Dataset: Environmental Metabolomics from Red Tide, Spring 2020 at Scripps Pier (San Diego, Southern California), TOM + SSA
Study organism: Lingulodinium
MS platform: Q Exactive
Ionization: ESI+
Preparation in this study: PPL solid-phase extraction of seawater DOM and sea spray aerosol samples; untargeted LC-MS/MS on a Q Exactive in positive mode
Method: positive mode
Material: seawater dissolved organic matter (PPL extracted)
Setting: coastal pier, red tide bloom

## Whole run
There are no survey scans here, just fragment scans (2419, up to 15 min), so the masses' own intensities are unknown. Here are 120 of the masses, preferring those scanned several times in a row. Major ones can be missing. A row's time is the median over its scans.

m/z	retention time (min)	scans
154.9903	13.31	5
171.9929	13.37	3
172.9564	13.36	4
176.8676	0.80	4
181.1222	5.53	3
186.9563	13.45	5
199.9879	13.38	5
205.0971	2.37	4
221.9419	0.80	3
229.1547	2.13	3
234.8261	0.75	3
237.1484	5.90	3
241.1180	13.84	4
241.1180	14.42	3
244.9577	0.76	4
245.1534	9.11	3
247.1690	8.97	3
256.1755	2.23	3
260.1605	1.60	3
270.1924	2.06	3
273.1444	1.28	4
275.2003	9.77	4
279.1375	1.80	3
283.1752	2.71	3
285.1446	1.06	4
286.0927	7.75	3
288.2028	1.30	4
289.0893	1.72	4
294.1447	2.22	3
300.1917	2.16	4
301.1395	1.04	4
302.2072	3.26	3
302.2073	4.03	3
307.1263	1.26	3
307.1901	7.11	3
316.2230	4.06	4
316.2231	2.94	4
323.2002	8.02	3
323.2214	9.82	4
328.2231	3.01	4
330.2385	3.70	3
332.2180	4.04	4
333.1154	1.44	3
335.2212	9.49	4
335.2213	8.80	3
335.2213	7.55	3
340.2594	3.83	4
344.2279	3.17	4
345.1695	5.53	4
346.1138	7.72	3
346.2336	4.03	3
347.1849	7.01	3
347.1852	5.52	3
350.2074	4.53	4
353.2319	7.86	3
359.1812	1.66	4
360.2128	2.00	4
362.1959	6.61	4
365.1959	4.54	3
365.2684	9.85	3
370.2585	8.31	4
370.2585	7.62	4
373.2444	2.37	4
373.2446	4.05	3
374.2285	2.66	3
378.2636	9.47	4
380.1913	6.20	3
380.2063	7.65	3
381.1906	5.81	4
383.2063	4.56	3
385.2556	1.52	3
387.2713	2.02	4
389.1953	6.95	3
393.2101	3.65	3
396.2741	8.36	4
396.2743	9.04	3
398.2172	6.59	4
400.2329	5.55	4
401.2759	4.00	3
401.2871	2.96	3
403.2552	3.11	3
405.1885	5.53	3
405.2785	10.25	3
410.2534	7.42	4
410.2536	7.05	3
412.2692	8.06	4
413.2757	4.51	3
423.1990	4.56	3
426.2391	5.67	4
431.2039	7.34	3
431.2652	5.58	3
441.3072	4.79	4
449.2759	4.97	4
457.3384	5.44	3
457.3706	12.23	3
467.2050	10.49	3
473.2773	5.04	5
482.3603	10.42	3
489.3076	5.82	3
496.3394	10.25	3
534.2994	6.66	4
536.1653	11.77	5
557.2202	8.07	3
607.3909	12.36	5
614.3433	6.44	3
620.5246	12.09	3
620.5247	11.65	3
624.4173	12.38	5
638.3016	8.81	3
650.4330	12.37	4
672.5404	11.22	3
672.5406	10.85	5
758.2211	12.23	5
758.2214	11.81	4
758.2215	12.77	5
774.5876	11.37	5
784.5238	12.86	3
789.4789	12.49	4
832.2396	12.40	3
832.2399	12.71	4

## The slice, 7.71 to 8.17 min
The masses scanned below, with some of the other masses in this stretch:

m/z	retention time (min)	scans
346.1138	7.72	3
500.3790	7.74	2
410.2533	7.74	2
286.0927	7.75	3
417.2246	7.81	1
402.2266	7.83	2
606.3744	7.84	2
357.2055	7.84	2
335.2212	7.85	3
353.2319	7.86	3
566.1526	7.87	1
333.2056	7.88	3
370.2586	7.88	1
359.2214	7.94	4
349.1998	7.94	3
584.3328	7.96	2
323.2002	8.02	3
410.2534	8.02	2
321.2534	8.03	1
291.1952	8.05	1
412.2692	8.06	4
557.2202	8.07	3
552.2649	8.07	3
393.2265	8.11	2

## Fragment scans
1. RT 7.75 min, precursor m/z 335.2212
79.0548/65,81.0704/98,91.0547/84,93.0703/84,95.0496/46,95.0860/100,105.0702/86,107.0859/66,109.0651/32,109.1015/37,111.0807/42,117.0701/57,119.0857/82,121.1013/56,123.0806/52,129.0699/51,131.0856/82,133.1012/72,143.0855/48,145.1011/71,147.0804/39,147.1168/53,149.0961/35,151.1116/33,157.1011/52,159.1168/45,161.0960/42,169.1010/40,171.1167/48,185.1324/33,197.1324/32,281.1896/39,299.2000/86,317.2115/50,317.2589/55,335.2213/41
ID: Composition C20H31O4+; not identified further.
Peak assignments: 335.2213 = C20H31O4+ (precursor); 317.2115 = C20H29O3+; 299.2000 = C20H27O2+; 281.1896 = C20H25O+; 185.1324 = C14H17+; 171.1167 = C13H15+; 169.1010 = C13H13+; 161.0960 = C11H13O+; 159.1168 = C12H15+; 157.1011 = C12H13+; 151.1116 = C10H15O+; 149.0961 = C10H13O+; 147.1168 = C11H15+; 147.0804 = C10H11O+; 145.1011 = C11H13+; 143.0855 = C11H11+; 133.1012 = C10H13+; 131.0856 = C10H11+; 129.0699 = C10H9+; 123.0806 = C8H11O+; 121.1013 = C9H13+; 119.0857 = C9H11+; 117.0701 = C9H9+; 111.0807 = C7H11O+; 109.1015 = C8H13+; 109.0651 = C7H9O+; 107.0859 = C8H11+; 105.0702 = C8H9+; 95.0860 = C7H11+; 95.0496 = C6H7O+; 93.0703 = C7H9+; 91.0547 = C7H7+; 81.0704 = C6H9+; 79.0548 = C6H7+

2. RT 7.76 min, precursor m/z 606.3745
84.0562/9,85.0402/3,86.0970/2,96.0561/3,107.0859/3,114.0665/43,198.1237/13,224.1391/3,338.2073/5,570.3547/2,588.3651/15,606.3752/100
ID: Ion formula probably C32H52N3O8+.
Peak assignments: 606.3752 = C32H52N3O8+ (precursor); 588.3651 = C32H50N3O7+; 570.3547 = C32H48N3O6+; 338.2073 = C17H28N3O4+; 224.1391 = C11H18N3O2+; 198.1237 = C9H16N3O2+; 114.0665 = C4H8N3O+; 107.0859 = C8H11+; 96.0561 = C4H6N3+; 86.0970 = C5H12N+; 85.0402 = C3H5N2O+; 84.0562 = C3H6N3+

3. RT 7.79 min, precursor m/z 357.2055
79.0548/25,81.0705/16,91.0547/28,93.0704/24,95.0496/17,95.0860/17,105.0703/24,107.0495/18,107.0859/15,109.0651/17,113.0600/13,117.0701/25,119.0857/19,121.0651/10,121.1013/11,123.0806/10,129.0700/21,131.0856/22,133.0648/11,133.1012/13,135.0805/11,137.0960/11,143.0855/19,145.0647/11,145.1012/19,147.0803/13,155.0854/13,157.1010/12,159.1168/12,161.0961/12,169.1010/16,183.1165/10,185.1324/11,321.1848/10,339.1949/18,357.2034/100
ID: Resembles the [M+H]+ spectrum of Gestoden (C#CC1(O)C=CC2C3CC=C4CC(=O)CCC4C3CCC21CC, m/z 311.2006); the precursor differs by +CH2O2. That gives C22H28O4 ([M+H]+). The formula is firmer than the structure.
Peak assignments: 357.2034 = C22H29O4+ (precursor); 339.1949 = C22H27O3+; 185.1324 = C14H17+; 183.1165 = C14H15+; 169.1010 = C13H13+; 161.0961 = C11H13O+; 159.1168 = C12H15+; 157.1010 = C12H13+; 155.0854 = C12H11+; 147.0803 = C10H11O+; 145.1012 = C11H13+; 143.0855 = C11H11+; 135.0805 = C9H11O+; 133.1012 = C10H13+; 133.0648 = C9H9O+; 131.0856 = C10H11+; 129.0700 = C10H9+; 121.1013 = C9H13+; 121.0651 = C8H9O+; 119.0857 = C9H11+; 117.0701 = C9H9+; 113.0600 = C6H9O2+; 109.0651 = C7H9O+; 107.0859 = C8H11+; 107.0495 = C7H7O+; 105.0703 = C8H9+; 95.0860 = C7H11+; 93.0704 = C7H9+; 91.0547 = C7H7+; 81.0705 = C6H9+; 79.0548 = C6H7+

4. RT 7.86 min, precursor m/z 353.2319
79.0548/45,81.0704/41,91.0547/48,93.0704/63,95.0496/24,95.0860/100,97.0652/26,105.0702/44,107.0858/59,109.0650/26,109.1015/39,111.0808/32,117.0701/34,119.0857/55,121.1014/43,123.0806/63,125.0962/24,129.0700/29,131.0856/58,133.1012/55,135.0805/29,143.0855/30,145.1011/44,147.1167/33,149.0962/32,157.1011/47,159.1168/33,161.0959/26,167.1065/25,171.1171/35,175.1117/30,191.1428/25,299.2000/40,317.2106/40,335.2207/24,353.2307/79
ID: Composition C20H33O5+; not identified further.
Peak assignments: 353.2307 = C20H33O5+ (precursor); 317.2106 = C20H29O3+; 299.2000 = C20H27O2+; 191.1428 = C13H19O+; 175.1117 = C12H15O+; 171.1171 = C13H15+; 167.1065 = C10H15O2+; 161.0959 = C11H13O+; 159.1168 = C12H15+; 157.1011 = C12H13+; 149.0962 = C10H13O+; 147.1167 = C11H15+; 145.1011 = C11H13+; 143.0855 = C11H11+; 135.0805 = C9H11O+; 133.1012 = C10H13+; 131.0856 = C10H11+; 129.0700 = C10H9+; 125.0962 = C8H13O+; 123.0806 = C8H11O+; 121.1014 = C9H13+; 119.0857 = C9H11+; 117.0701 = C9H9+; 111.0808 = C7H11O+; 109.1015 = C8H13+; 109.0650 = C7H9O+; 107.0858 = C8H11+; 105.0702 = C8H9+; 97.0652 = C6H9O+; 95.0860 = C7H11+; 95.0496 = C6H7O+; 93.0704 = C7H9+; 91.0547 = C7H7+; 81.0704 = C6H9+; 79.0548 = C6H7+

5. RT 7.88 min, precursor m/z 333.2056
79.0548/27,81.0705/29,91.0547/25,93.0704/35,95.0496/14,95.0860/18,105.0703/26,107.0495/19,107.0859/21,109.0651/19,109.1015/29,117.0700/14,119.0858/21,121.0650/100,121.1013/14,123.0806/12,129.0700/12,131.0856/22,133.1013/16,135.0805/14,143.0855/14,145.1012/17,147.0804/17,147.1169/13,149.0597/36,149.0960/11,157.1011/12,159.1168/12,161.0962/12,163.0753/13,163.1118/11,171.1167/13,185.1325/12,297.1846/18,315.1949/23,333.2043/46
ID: C20H29O4+; most likely C20H28O4 as [M+H]+. No structure assigned.
Peak assignments: 333.2043 = C20H29O4+ (precursor); 315.1949 = C20H27O3+; 297.1846 = C20H25O2+; 185.1325 = C14H17+; 171.1167 = C13H15+; 163.1118 = C11H15O+; 163.0753 = C10H11O2+; 161.0962 = C11H13O+; 159.1168 = C12H15+; 157.1011 = C12H13+; 149.0960 = C10H13O+; 149.0597 = C9H9O2+; 147.1169 = C11H15+; 147.0804 = C10H11O+; 145.1012 = C11H13+; 143.0855 = C11H11+; 135.0805 = C9H11O+; 133.1013 = C10H13+; 131.0856 = C10H11+; 129.0700 = C10H9+; 123.0806 = C8H11O+; 121.1013 = C9H13+; 121.0650 = C8H9O+; 119.0858 = C9H11+; 117.0700 = C9H9+; 109.1015 = C8H13+; 109.0651 = C7H9O+; 107.0859 = C8H11+; 107.0495 = C7H7O+; 105.0703 = C8H9+; 95.0860 = C7H11+; 95.0496 = C6H7O+; 93.0704 = C7H9+; 91.0547 = C7H7+; 81.0705 = C6H9+; 79.0548 = C6H7+

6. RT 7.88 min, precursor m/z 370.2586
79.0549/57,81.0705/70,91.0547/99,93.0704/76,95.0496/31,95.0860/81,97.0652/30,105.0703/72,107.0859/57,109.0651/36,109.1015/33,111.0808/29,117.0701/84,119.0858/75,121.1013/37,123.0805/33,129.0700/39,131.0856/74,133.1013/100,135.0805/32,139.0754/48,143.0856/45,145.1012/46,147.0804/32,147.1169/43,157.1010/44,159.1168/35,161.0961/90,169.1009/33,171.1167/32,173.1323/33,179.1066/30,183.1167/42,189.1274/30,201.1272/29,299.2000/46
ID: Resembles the [M+NH4]+ spectrum of 7-hydroxy-1,4a-dimethyl-9-oxo-7-propan-2-yl-2,3,4,4b,5,6,10,10a-octahydrophenanthrene-1-carboxylic acid (CC(C)C1(O)C=C2C(=O)CC3C(C)(C(=O)O)CCCC3(C)C2CC1, m/z 352.2482); the precursor differs by +H2O. Ion formula C20H36NO5+. Treat the relationship as a lead only.
Peak assignments: 201.1272 = C14H17O+; 189.1274 = C13H17O+; 183.1167 = C14H15+; 173.1323 = C13H17+; 171.1167 = C13H15+; 169.1009 = C13H13+; 161.0961 = C11H13O+; 159.1168 = C12H15+; 157.1010 = C12H13+; 147.1169 = C11H15+; 147.0804 = C10H11O+; 145.1012 = C11H13+; 143.0856 = C11H11+; 139.0754 = C8H11O2+; 135.0805 = C9H11O+; 133.1013 = C10H13+; 131.0856 = C10H11+; 129.0700 = C10H9+; 123.0805 = C8H11O+; 121.1013 = C9H13+; 119.0858 = C9H11+; 117.0701 = C9H9+; 111.0808 = C7H11O+; 109.1015 = C8H13+; 109.0651 = C7H9O+; 107.0859 = C8H11+; 105.0703 = C8H9+; 97.0652 = C6H9O+; 95.0860 = C7H11+; 95.0496 = C6H7O+; 93.0704 = C7H9+; 91.0547 = C7H7+; 81.0705 = C6H9+; 79.0549 = C6H7+

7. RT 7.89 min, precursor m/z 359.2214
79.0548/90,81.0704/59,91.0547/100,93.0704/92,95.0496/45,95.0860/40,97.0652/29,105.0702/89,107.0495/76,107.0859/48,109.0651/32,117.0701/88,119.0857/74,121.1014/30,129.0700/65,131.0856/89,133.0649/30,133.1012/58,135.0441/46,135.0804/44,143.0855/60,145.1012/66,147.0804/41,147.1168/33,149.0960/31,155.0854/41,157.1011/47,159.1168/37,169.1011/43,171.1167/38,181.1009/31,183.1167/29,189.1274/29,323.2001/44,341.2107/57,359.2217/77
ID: C22H31O4+; most likely C22H30O4 as [M+H]+. No structure assigned.
Ranked candidates for C22H30O4 [M+H]+: Canrenoic acid, CC12CCC(=O)C=C1C=CC1C2CCC2(C)C1CCC2(O)CCC(=O)O, p=0.24; 13-epi-13-J4-NeuroP, CCC1C(=O)C=CC1C=CC(O)CC=CCC=CCC=CCCC(=O)O, p=0.04; something else, p=0.72
Peak assignments: 359.2217 = C22H31O4+ (precursor); 341.2107 = C22H29O3+; 323.2001 = C22H27O2+; 189.1274 = C13H17O+; 183.1167 = C14H15+; 181.1009 = C14H13+; 171.1167 = C13H15+; 169.1011 = C13H13+; 159.1168 = C12H15+; 157.1011 = C12H13+; 155.0854 = C12H11+; 149.0960 = C10H13O+; 147.1168 = C11H15+; 147.0804 = C10H11O+; 145.1012 = C11H13+; 143.0855 = C11H11+; 135.0804 = C9H11O+; 135.0441 = C8H7O2+; 133.1012 = C10H13+; 133.0649 = C9H9O+; 131.0856 = C10H11+; 129.0700 = C10H9+; 121.1014 = C9H13+; 119.0857 = C9H11+; 117.0701 = C9H9+; 109.0651 = C7H9O+; 107.0859 = C8H11+; 107.0495 = C7H7O+; 105.0702 = C8H9+; 97.0652 = C6H9O+; 95.0860 = C7H11+; 95.0496 = C6H7O+; 93.0704 = C7H9+; 91.0547 = C7H7+; 81.0704 = C6H9+; 79.0548 = C6H7+

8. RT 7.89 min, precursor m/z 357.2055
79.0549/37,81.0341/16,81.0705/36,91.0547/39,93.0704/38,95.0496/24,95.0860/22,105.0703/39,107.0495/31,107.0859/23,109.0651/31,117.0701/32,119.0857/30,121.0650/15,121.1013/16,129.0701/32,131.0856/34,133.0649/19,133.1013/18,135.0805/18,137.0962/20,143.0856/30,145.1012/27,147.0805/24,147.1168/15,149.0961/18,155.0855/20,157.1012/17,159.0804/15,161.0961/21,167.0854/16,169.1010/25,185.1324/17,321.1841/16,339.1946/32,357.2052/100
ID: Level 3: related to the [M+H]+ ion of Gestoden, C#CC1(O)C=CC2C3CC=C4CC(=O)CCC4C3CCC21CC, with +CH2O2 (+46.0055 Da). Formula C22H28O4, [M+H]+. The link is tentative.
Peak assignments: 357.2052 = C22H29O4+ (precursor); 185.1324 = C14H17+; 169.1010 = C13H13+; 167.0854 = C13H11+; 161.0961 = C11H13O+; 159.0804 = C11H11O+; 157.1012 = C12H13+; 155.0855 = C12H11+; 149.0961 = C10H13O+; 147.0805 = C10H11O+; 145.1012 = C11H13+; 143.0856 = C11H11+; 135.0805 = C9H11O+; 133.1013 = C10H13+; 133.0649 = C9H9O+; 131.0856 = C10H11+; 129.0701 = C10H9+; 121.1013 = C9H13+; 121.0650 = C8H9O+; 119.0857 = C9H11+; 117.0701 = C9H9+; 109.0651 = C7H9O+; 107.0859 = C8H11+; 107.0495 = C7H7O+; 105.0703 = C8H9+; 95.0860 = C7H11+; 93.0704 = C7H9+; 91.0547 = C7H7+; 81.0705 = C6H9+; 81.0341 = C5H5O+; 79.0549 = C6H7+

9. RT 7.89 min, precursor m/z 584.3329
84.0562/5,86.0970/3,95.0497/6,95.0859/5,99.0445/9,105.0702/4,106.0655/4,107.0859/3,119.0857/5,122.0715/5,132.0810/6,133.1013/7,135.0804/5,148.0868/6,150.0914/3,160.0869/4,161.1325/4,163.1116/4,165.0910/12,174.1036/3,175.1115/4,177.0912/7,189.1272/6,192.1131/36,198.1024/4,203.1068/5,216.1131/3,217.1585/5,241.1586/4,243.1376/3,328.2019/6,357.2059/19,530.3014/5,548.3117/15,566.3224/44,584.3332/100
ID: Composition C32H46N3O7+; not identified further.
Ranked candidates for C32H45N3O7 [M+H]+: CCNC(CCC1=CCNC(N)=C1)COc1cc(C2CC(O)CC(CCc3ccc(O)c(OC)c3)O2)cc(OC)c1O, p=0.10; something else, p=0.90
Peak assignments: 584.3332 = C32H46N3O7+ (precursor); 566.3224 = C32H44N3O6+; 548.3117 = C32H42N3O5+; 530.3014 = C32H40N3O4+; 357.2059 = C22H29O4+; 328.2019 = C19H26N3O2+; 243.1376 = C16H19O2+; 241.1586 = C17H21O+; 217.1585 = C15H21O+; 216.1131 = C12H14N3O+; 203.1068 = C13H15O2+; 198.1024 = C12H12N3+; 192.1131 = C10H14N3O+; 189.1272 = C13H17O+; 177.0912 = C11H13O2+; 175.1115 = C12H15O+; 174.1036 = C10H12N3+; 165.0910 = C10H13O2+; 163.1116 = C11H15O+; 161.1325 = C12H17+; 160.0869 = C9H10N3+; 150.0914 = C9H12NO+; 148.0868 = C8H10N3+; 135.0804 = C9H11O+; 133.1013 = C10H13+; 132.0810 = C9H10N+; 122.0715 = C6H8N3+; 119.0857 = C9H11+; 107.0859 = C8H11+; 106.0655 = C7H8N+; 105.0702 = C8H9+; 99.0445 = C5H7O2+; 95.0859 = C7H11+; 95.0497 = C6H7O+; 86.0970 = C5H12N+; 84.0562 = C3H6N3+

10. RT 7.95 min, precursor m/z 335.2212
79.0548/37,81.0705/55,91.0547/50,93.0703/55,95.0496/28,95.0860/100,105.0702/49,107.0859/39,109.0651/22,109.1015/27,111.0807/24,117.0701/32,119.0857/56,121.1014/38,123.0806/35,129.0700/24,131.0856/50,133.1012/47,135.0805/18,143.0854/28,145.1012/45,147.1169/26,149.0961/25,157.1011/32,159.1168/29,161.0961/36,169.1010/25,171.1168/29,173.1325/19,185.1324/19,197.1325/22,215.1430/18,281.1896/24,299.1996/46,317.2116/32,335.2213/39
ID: Composition C20H31O4+; not identified further.
Peak assignments: 335.2213 = C20H31O4+ (precursor); 317.2116 = C20H29O3+; 281.1896 = C20H25O+; 215.1430 = C15H19O+; 185.1324 = C14H17+; 173.1325 = C13H17+; 171.1168 = C13H15+; 169.1010 = C13H13+; 161.0961 = C11H13O+; 159.1168 = C12H15+; 157.1011 = C12H13+; 149.0961 = C10H13O+; 147.1169 = C11H15+; 145.1012 = C11H13+; 143.0854 = C11H11+; 135.0805 = C9H11O+; 133.1012 = C10H13+; 131.0856 = C10H11+; 129.0700 = C10H9+; 123.0806 = C8H11O+; 121.1014 = C9H13+; 119.0857 = C9H11+; 117.0701 = C9H9+; 111.0807 = C7H11O+; 109.1015 = C8H13+; 109.0651 = C7H9O+; 107.0859 = C8H11+; 105.0702 = C8H9+; 95.0860 = C7H11+; 95.0496 = C6H7O+; 93.0703 = C7H9+; 91.0547 = C7H7+; 81.0705 = C6H9+; 79.0548 = C6H7+

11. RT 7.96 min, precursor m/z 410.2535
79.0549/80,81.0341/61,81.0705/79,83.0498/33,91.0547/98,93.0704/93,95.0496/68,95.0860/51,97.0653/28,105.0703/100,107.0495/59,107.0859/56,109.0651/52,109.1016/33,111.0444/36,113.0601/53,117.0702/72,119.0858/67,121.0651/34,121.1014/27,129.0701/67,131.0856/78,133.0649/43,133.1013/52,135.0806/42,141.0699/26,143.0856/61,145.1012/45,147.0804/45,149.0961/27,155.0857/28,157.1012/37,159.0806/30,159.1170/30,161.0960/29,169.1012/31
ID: C22H36NO6+; most likely C22H32O6 as [M+NH4]+. No structure assigned.
Ranked candidates for C22H32O6 [M+NH4]+: 10-hydroperoxy-h4-neuroprostane, CCC=CCC1C2CC(OO2)C1C=CC(CC=CCC=CCCC(=O)O)OO, p=0.09; 11-Hydroperoxy-H4-neuroprostane, CCC=CCC=CCC=CCC(C=CC1C2CC(OO2)C1CCC(=O)O)OO, p=0.09; CCC=CCC=CCC(C=CC1C2CC(OO2)C1CC=CCCC(=O)O)OO, p=0.04; CCC=CCC=CCC=CC=CC1CC(C(CC=CCCC(=O)O)OO)OO1, p=0.03; something else, p=0.75
Peak assignments: 169.1012 = C13H13+; 161.0960 = C11H13O+; 159.1170 = C12H15+; 159.0806 = C11H11O+; 157.1012 = C12H13+; 155.0857 = C12H11+; 149.0961 = C10H13O+; 147.0804 = C10H11O+; 145.1012 = C11H13+; 143.0856 = C11H11+; 141.0699 = C11H9+; 135.0806 = C9H11O+; 133.1013 = C10H13+; 133.0649 = C9H9O+; 131.0856 = C10H11+; 129.0701 = C10H9+; 121.1014 = C9H13+; 121.0651 = C8H9O+; 119.0858 = C9H11+; 117.0702 = C9H9+; 113.0601 = C6H9O2+; 111.0444 = C6H7O2+; 109.1016 = C8H13+; 109.0651 = C7H9O+; 107.0859 = C8H11+; 107.0495 = C7H7O+; 105.0703 = C8H9+; 97.0653 = C6H9O+; 95.0860 = C7H11+; 95.0496 = C6H7O+; 93.0704 = C7H9+; 91.0547 = C7H7+; 83.0498 = C5H7O+; 81.0705 = C6H9+; 81.0341 = C5H5O+; 79.0549 = C6H7+

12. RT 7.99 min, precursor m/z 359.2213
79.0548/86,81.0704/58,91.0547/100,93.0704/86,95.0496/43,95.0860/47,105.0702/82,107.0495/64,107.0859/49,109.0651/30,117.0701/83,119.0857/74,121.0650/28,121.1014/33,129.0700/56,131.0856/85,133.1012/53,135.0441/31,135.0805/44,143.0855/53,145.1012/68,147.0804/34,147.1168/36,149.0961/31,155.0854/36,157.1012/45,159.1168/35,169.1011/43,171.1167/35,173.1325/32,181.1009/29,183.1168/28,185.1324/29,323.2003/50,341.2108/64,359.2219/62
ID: C22H31O4+; most likely C22H30O4 as [M+H]+. No structure assigned.
Ranked candidates for C22H30O4 [M+H]+: Canrenoic acid, CC12CCC(=O)C=C1C=CC1C2CCC2(C)C1CCC2(O)CCC(=O)O, p=0.24; 13-epi-13-J4-NeuroP, CCC1C(=O)C=CC1C=CC(O)CC=CCC=CCC=CCCC(=O)O, p=0.04; something else, p=0.72
Peak assignments: 359.2219 = C22H31O4+ (precursor); 341.2108 = C22H29O3+; 323.2003 = C22H27O2+; 185.1324 = C14H17+; 183.1168 = C14H15+; 181.1009 = C14H13+; 173.1325 = C13H17+; 171.1167 = C13H15+; 169.1011 = C13H13+; 159.1168 = C12H15+; 157.1012 = C12H13+; 155.0854 = C12H11+; 149.0961 = C10H13O+; 147.1168 = C11H15+; 147.0804 = C10H11O+; 145.1012 = C11H13+; 143.0855 = C11H11+; 135.0805 = C9H11O+; 135.0441 = C8H7O2+; 133.1012 = C10H13+; 131.0856 = C10H11+; 129.0700 = C10H9+; 121.1014 = C9H13+; 121.0650 = C8H9O+; 119.0857 = C9H11+; 117.0701 = C9H9+; 109.0651 = C7H9O+; 107.0859 = C8H11+; 107.0495 = C7H7O+; 105.0702 = C8H9+; 95.0860 = C7H11+; 95.0496 = C6H7O+; 93.0704 = C7H9+; 91.0547 = C7H7+; 81.0704 = C6H9+; 79.0548 = C6H7+

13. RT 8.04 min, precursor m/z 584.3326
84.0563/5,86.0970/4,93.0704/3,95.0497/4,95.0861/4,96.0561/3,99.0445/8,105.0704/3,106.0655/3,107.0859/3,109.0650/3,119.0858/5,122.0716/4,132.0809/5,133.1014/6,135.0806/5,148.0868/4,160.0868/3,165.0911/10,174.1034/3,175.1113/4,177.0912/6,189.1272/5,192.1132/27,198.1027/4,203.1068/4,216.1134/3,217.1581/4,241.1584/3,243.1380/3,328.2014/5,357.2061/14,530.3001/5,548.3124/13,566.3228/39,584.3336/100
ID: Composition C32H46N3O7+; not identified further.
Ranked candidates for C32H45N3O7 [M+H]+: CCNC(CCC1=CCNC(N)=C1)COc1cc(C2CC(O)CC(CCc3ccc(O)c(OC)c3)O2)cc(OC)c1O, p=0.10; something else, p=0.90
Peak assignments: 584.3336 = C32H46N3O7+ (precursor); 566.3228 = C32H44N3O6+; 548.3124 = C32H42N3O5+; 530.3001 = C29H42N2O7+•; 357.2061 = C22H29O4+; 328.2014 = C19H26N3O2+; 243.1380 = C16H19O2+; 241.1584 = C17H21O+; 217.1581 = C15H21O+; 216.1134 = C12H14N3O+; 203.1068 = C13H15O2+; 198.1027 = C12H12N3+; 192.1132 = C10H14N3O+; 189.1272 = C13H17O+; 177.0912 = C11H13O2+; 175.1113 = C12H15O+; 174.1034 = C10H12N3+; 165.0911 = C10H13O2+; 160.0868 = C9H10N3+; 148.0868 = C8H10N3+; 135.0806 = C9H11O+; 133.1014 = C10H13+; 132.0809 = C9H10N+; 122.0716 = C6H8N3+; 119.0858 = C9H11+; 109.0650 = C7H9O+; 107.0859 = C8H11+; 106.0655 = C7H8N+; 105.0704 = C8H9+; 99.0445 = C5H7O2+; 96.0561 = C4H6N3+; 95.0861 = C7H11+; 95.0497 = C6H7O+; 93.0704 = C7H9+; 86.0970 = C5H12N+; 84.0563 = C3H6N3+

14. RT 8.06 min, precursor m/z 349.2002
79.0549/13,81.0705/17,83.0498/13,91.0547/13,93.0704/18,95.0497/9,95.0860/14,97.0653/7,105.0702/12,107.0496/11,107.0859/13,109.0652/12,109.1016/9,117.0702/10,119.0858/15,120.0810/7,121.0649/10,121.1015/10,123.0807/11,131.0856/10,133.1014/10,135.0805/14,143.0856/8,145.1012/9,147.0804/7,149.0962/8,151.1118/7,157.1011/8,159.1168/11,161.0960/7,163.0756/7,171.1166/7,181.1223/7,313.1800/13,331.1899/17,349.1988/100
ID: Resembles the [M+H]+ spectrum of 4-Androsten-11beta-ol-3,17-dione (CC12CC(O)C3C(CCC4=CC(=O)CCC43C)C1CCC2=O, m/z 303.1955); the precursor differs by +CH2O2. Ion C20H29O5+, neutral C20H28O5. Treat the relationship as a lead only.
Peak assignments: 349.1988 = C20H29O5+ (precursor); 181.1223 = C11H17O2+; 171.1166 = C13H15+; 163.0756 = C10H11O2+; 161.0960 = C11H13O+; 159.1168 = C12H15+; 157.1011 = C12H13+; 149.0962 = C10H13O+; 147.0804 = C10H11O+; 145.1012 = C11H13+; 143.0856 = C11H11+; 135.0805 = C9H11O+; 133.1014 = C10H13+; 131.0856 = C10H11+; 123.0807 = C8H11O+; 121.1015 = C9H13+; 121.0649 = C8H9O+; 119.0858 = C9H11+; 117.0702 = C9H9+; 109.1016 = C8H13+; 109.0652 = C7H9O+; 107.0859 = C8H11+; 107.0496 = C7H7O+; 105.0702 = C8H9+; 97.0653 = C6H9O+; 95.0860 = C7H11+; 95.0497 = C6H7O+; 93.0704 = C7H9+; 91.0547 = C7H7+; 83.0498 = C5H7O+; 81.0705 = C6H9+; 79.0549 = C6H7+

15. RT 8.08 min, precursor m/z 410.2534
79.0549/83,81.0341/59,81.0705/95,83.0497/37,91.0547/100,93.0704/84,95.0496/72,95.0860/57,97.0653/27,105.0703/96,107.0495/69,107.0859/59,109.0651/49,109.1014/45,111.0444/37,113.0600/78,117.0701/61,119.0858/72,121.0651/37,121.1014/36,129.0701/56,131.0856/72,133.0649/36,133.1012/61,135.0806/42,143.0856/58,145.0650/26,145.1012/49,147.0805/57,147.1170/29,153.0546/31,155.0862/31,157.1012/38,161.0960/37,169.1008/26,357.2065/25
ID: Composition C22H36NO6+; not identified further.
Peak assignments: 357.2065 = C22H29O4+; 169.1008 = C13H13+; 161.0960 = C11H13O+; 157.1012 = C12H13+; 155.0862 = C12H11+; 153.0546 = C8H9O3+; 147.1170 = C11H15+; 147.0805 = C10H11O+; 145.1012 = C11H13+; 145.0650 = C10H9O+; 143.0856 = C11H11+; 135.0806 = C9H11O+; 133.1012 = C10H13+; 133.0649 = C9H9O+; 131.0856 = C10H11+; 129.0701 = C10H9+; 121.1014 = C9H13+; 121.0651 = C8H9O+; 119.0858 = C9H11+; 117.0701 = C9H9+; 113.0600 = C6H9O2+; 111.0444 = C6H7O2+; 109.1014 = C8H13+; 109.0651 = C7H9O+; 107.0859 = C8H11+; 107.0495 = C7H7O+; 105.0703 = C8H9+; 97.0653 = C6H9O+; 95.0860 = C7H11+; 95.0496 = C6H7O+; 93.0704 = C7H9+; 91.0547 = C7H7+; 83.0497 = C5H7O+; 81.0705 = C6H9+; 81.0341 = C5H5O+; 79.0549 = C6H7+

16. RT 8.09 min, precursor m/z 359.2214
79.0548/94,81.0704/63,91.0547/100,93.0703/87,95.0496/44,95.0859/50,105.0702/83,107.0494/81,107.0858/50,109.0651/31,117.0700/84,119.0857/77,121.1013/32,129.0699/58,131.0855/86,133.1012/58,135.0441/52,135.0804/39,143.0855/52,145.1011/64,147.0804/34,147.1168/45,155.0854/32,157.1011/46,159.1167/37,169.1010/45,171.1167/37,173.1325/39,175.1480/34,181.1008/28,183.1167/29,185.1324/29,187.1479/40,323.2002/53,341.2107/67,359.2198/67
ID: C22H30O4, [M+H]+: Canrenoic acid or an isomer (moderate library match). CC12CCC(=O)C=C1C=CC1C2CCC2(C)C1CCC2(O)CCC(=O)O. Compound class: Lipids and lipid-like molecules > Steroids and steroid derivatives.
Peak assignments: 359.2198 = C22H31O4+ (precursor); 185.1324 = C14H17+; 183.1167 = C14H15+; 171.1167 = C13H15+; 169.1010 = C13H13+; 159.1167 = C12H15+; 157.1011 = C12H13+; 155.0854 = C12H11+; 147.1168 = C11H15+; 147.0804 = C10H11O+; 145.1011 = C11H13+; 143.0855 = C11H11+; 135.0804 = C9H11O+; 133.1012 = C10H13+; 131.0855 = C10H11+; 129.0699 = C10H9+; 121.1013 = C9H13+; 119.0857 = C9H11+; 117.0700 = C9H9+; 109.0651 = C7H9O+; 107.0858 = C8H11+; 107.0494 = C7H7O+; 105.0702 = C8H9+; 95.0859 = C7H11+; 95.0496 = C6H7O+; 93.0703 = C7H9+; 91.0547 = C7H7+; 81.0704 = C6H9+; 79.0548 = C6H7+

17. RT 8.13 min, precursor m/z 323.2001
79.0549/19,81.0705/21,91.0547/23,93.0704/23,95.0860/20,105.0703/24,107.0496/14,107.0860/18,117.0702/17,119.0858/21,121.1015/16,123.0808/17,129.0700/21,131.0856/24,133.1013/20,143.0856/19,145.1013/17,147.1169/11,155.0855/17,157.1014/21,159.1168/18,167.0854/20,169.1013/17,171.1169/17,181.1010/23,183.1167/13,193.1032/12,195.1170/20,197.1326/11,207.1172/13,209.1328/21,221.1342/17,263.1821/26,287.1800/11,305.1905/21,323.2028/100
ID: Composition C22H27O2+; not identified further.
Peak assignments: 323.2028 = C22H27O2+ (precursor); 305.1905 = C22H25O+; 287.1800 = C22H23+; 209.1328 = C16H17+; 207.1172 = C16H15+; 197.1326 = C15H17+; 195.1170 = C15H15+; 183.1167 = C14H15+; 181.1010 = C14H13+; 171.1169 = C13H15+; 169.1013 = C13H13+; 167.0854 = C13H11+; 159.1168 = C12H15+; 157.1014 = C12H13+; 155.0855 = C12H11+; 147.1169 = C11H15+; 145.1013 = C11H13+; 143.0856 = C11H11+; 133.1013 = C10H13+; 131.0856 = C10H11+; 129.0700 = C10H9+; 123.0808 = C8H11O+; 121.1015 = C9H13+; 119.0858 = C9H11+; 117.0702 = C9H9+; 107.0860 = C8H11+; 107.0496 = C7H7O+; 105.0703 = C8H9+; 95.0860 = C7H11+; 93.0704 = C7H9+; 91.0547 = C7H7+; 81.0705 = C6H9+; 79.0549 = C6H7+

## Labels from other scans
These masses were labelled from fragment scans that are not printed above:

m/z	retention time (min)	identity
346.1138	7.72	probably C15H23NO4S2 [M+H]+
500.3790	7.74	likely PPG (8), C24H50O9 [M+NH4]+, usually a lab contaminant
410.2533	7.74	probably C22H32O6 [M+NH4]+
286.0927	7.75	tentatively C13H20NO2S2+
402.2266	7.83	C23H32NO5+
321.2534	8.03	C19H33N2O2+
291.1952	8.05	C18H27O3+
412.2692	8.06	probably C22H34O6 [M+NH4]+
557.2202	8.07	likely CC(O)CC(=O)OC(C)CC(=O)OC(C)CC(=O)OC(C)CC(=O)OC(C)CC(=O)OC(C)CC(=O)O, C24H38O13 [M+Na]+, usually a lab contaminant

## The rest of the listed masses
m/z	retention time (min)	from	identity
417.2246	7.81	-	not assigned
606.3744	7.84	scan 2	tentatively C32H52N3O8+
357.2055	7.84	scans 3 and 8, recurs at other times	probably C22H28O4 [M+H]+ (perhaps background, or a peak's tail)
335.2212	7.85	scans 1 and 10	C20H31O4+
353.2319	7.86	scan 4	C20H33O5+
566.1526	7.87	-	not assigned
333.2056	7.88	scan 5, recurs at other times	probably C20H28O4 [M+H]+ (perhaps background, or a peak's tail)
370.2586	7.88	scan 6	C20H36NO5+
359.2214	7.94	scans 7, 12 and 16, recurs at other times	tentatively Canrenoic acid or an isomer, C22H30O4 [M+H]+ (perhaps background, or a peak's tail)
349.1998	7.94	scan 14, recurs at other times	probably C20H28O5 [M+H]+ (perhaps background, or a peak's tail)
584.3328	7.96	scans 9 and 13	C32H46N3O7+
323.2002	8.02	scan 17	C22H27O2+
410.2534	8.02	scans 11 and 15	probably C22H32O6 [M+NH4]+
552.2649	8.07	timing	probably [M+NH4]+ of the molecule that gives 557.2202 (C24H38O13), usually a lab contaminant
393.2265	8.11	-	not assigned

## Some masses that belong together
- At 8.07 min, 2 masses probably come from one molecule, likely CC(O)CC(=O)OC(C)CC(=O)OC(C)CC(=O)OC(C)CC(=O)OC(C)CC(=O)OC(C)CC(=O)O (C24H38O13), usually a lab contaminant: 557.2202 [M+Na]+ and 552.2649 [M+NH4]+.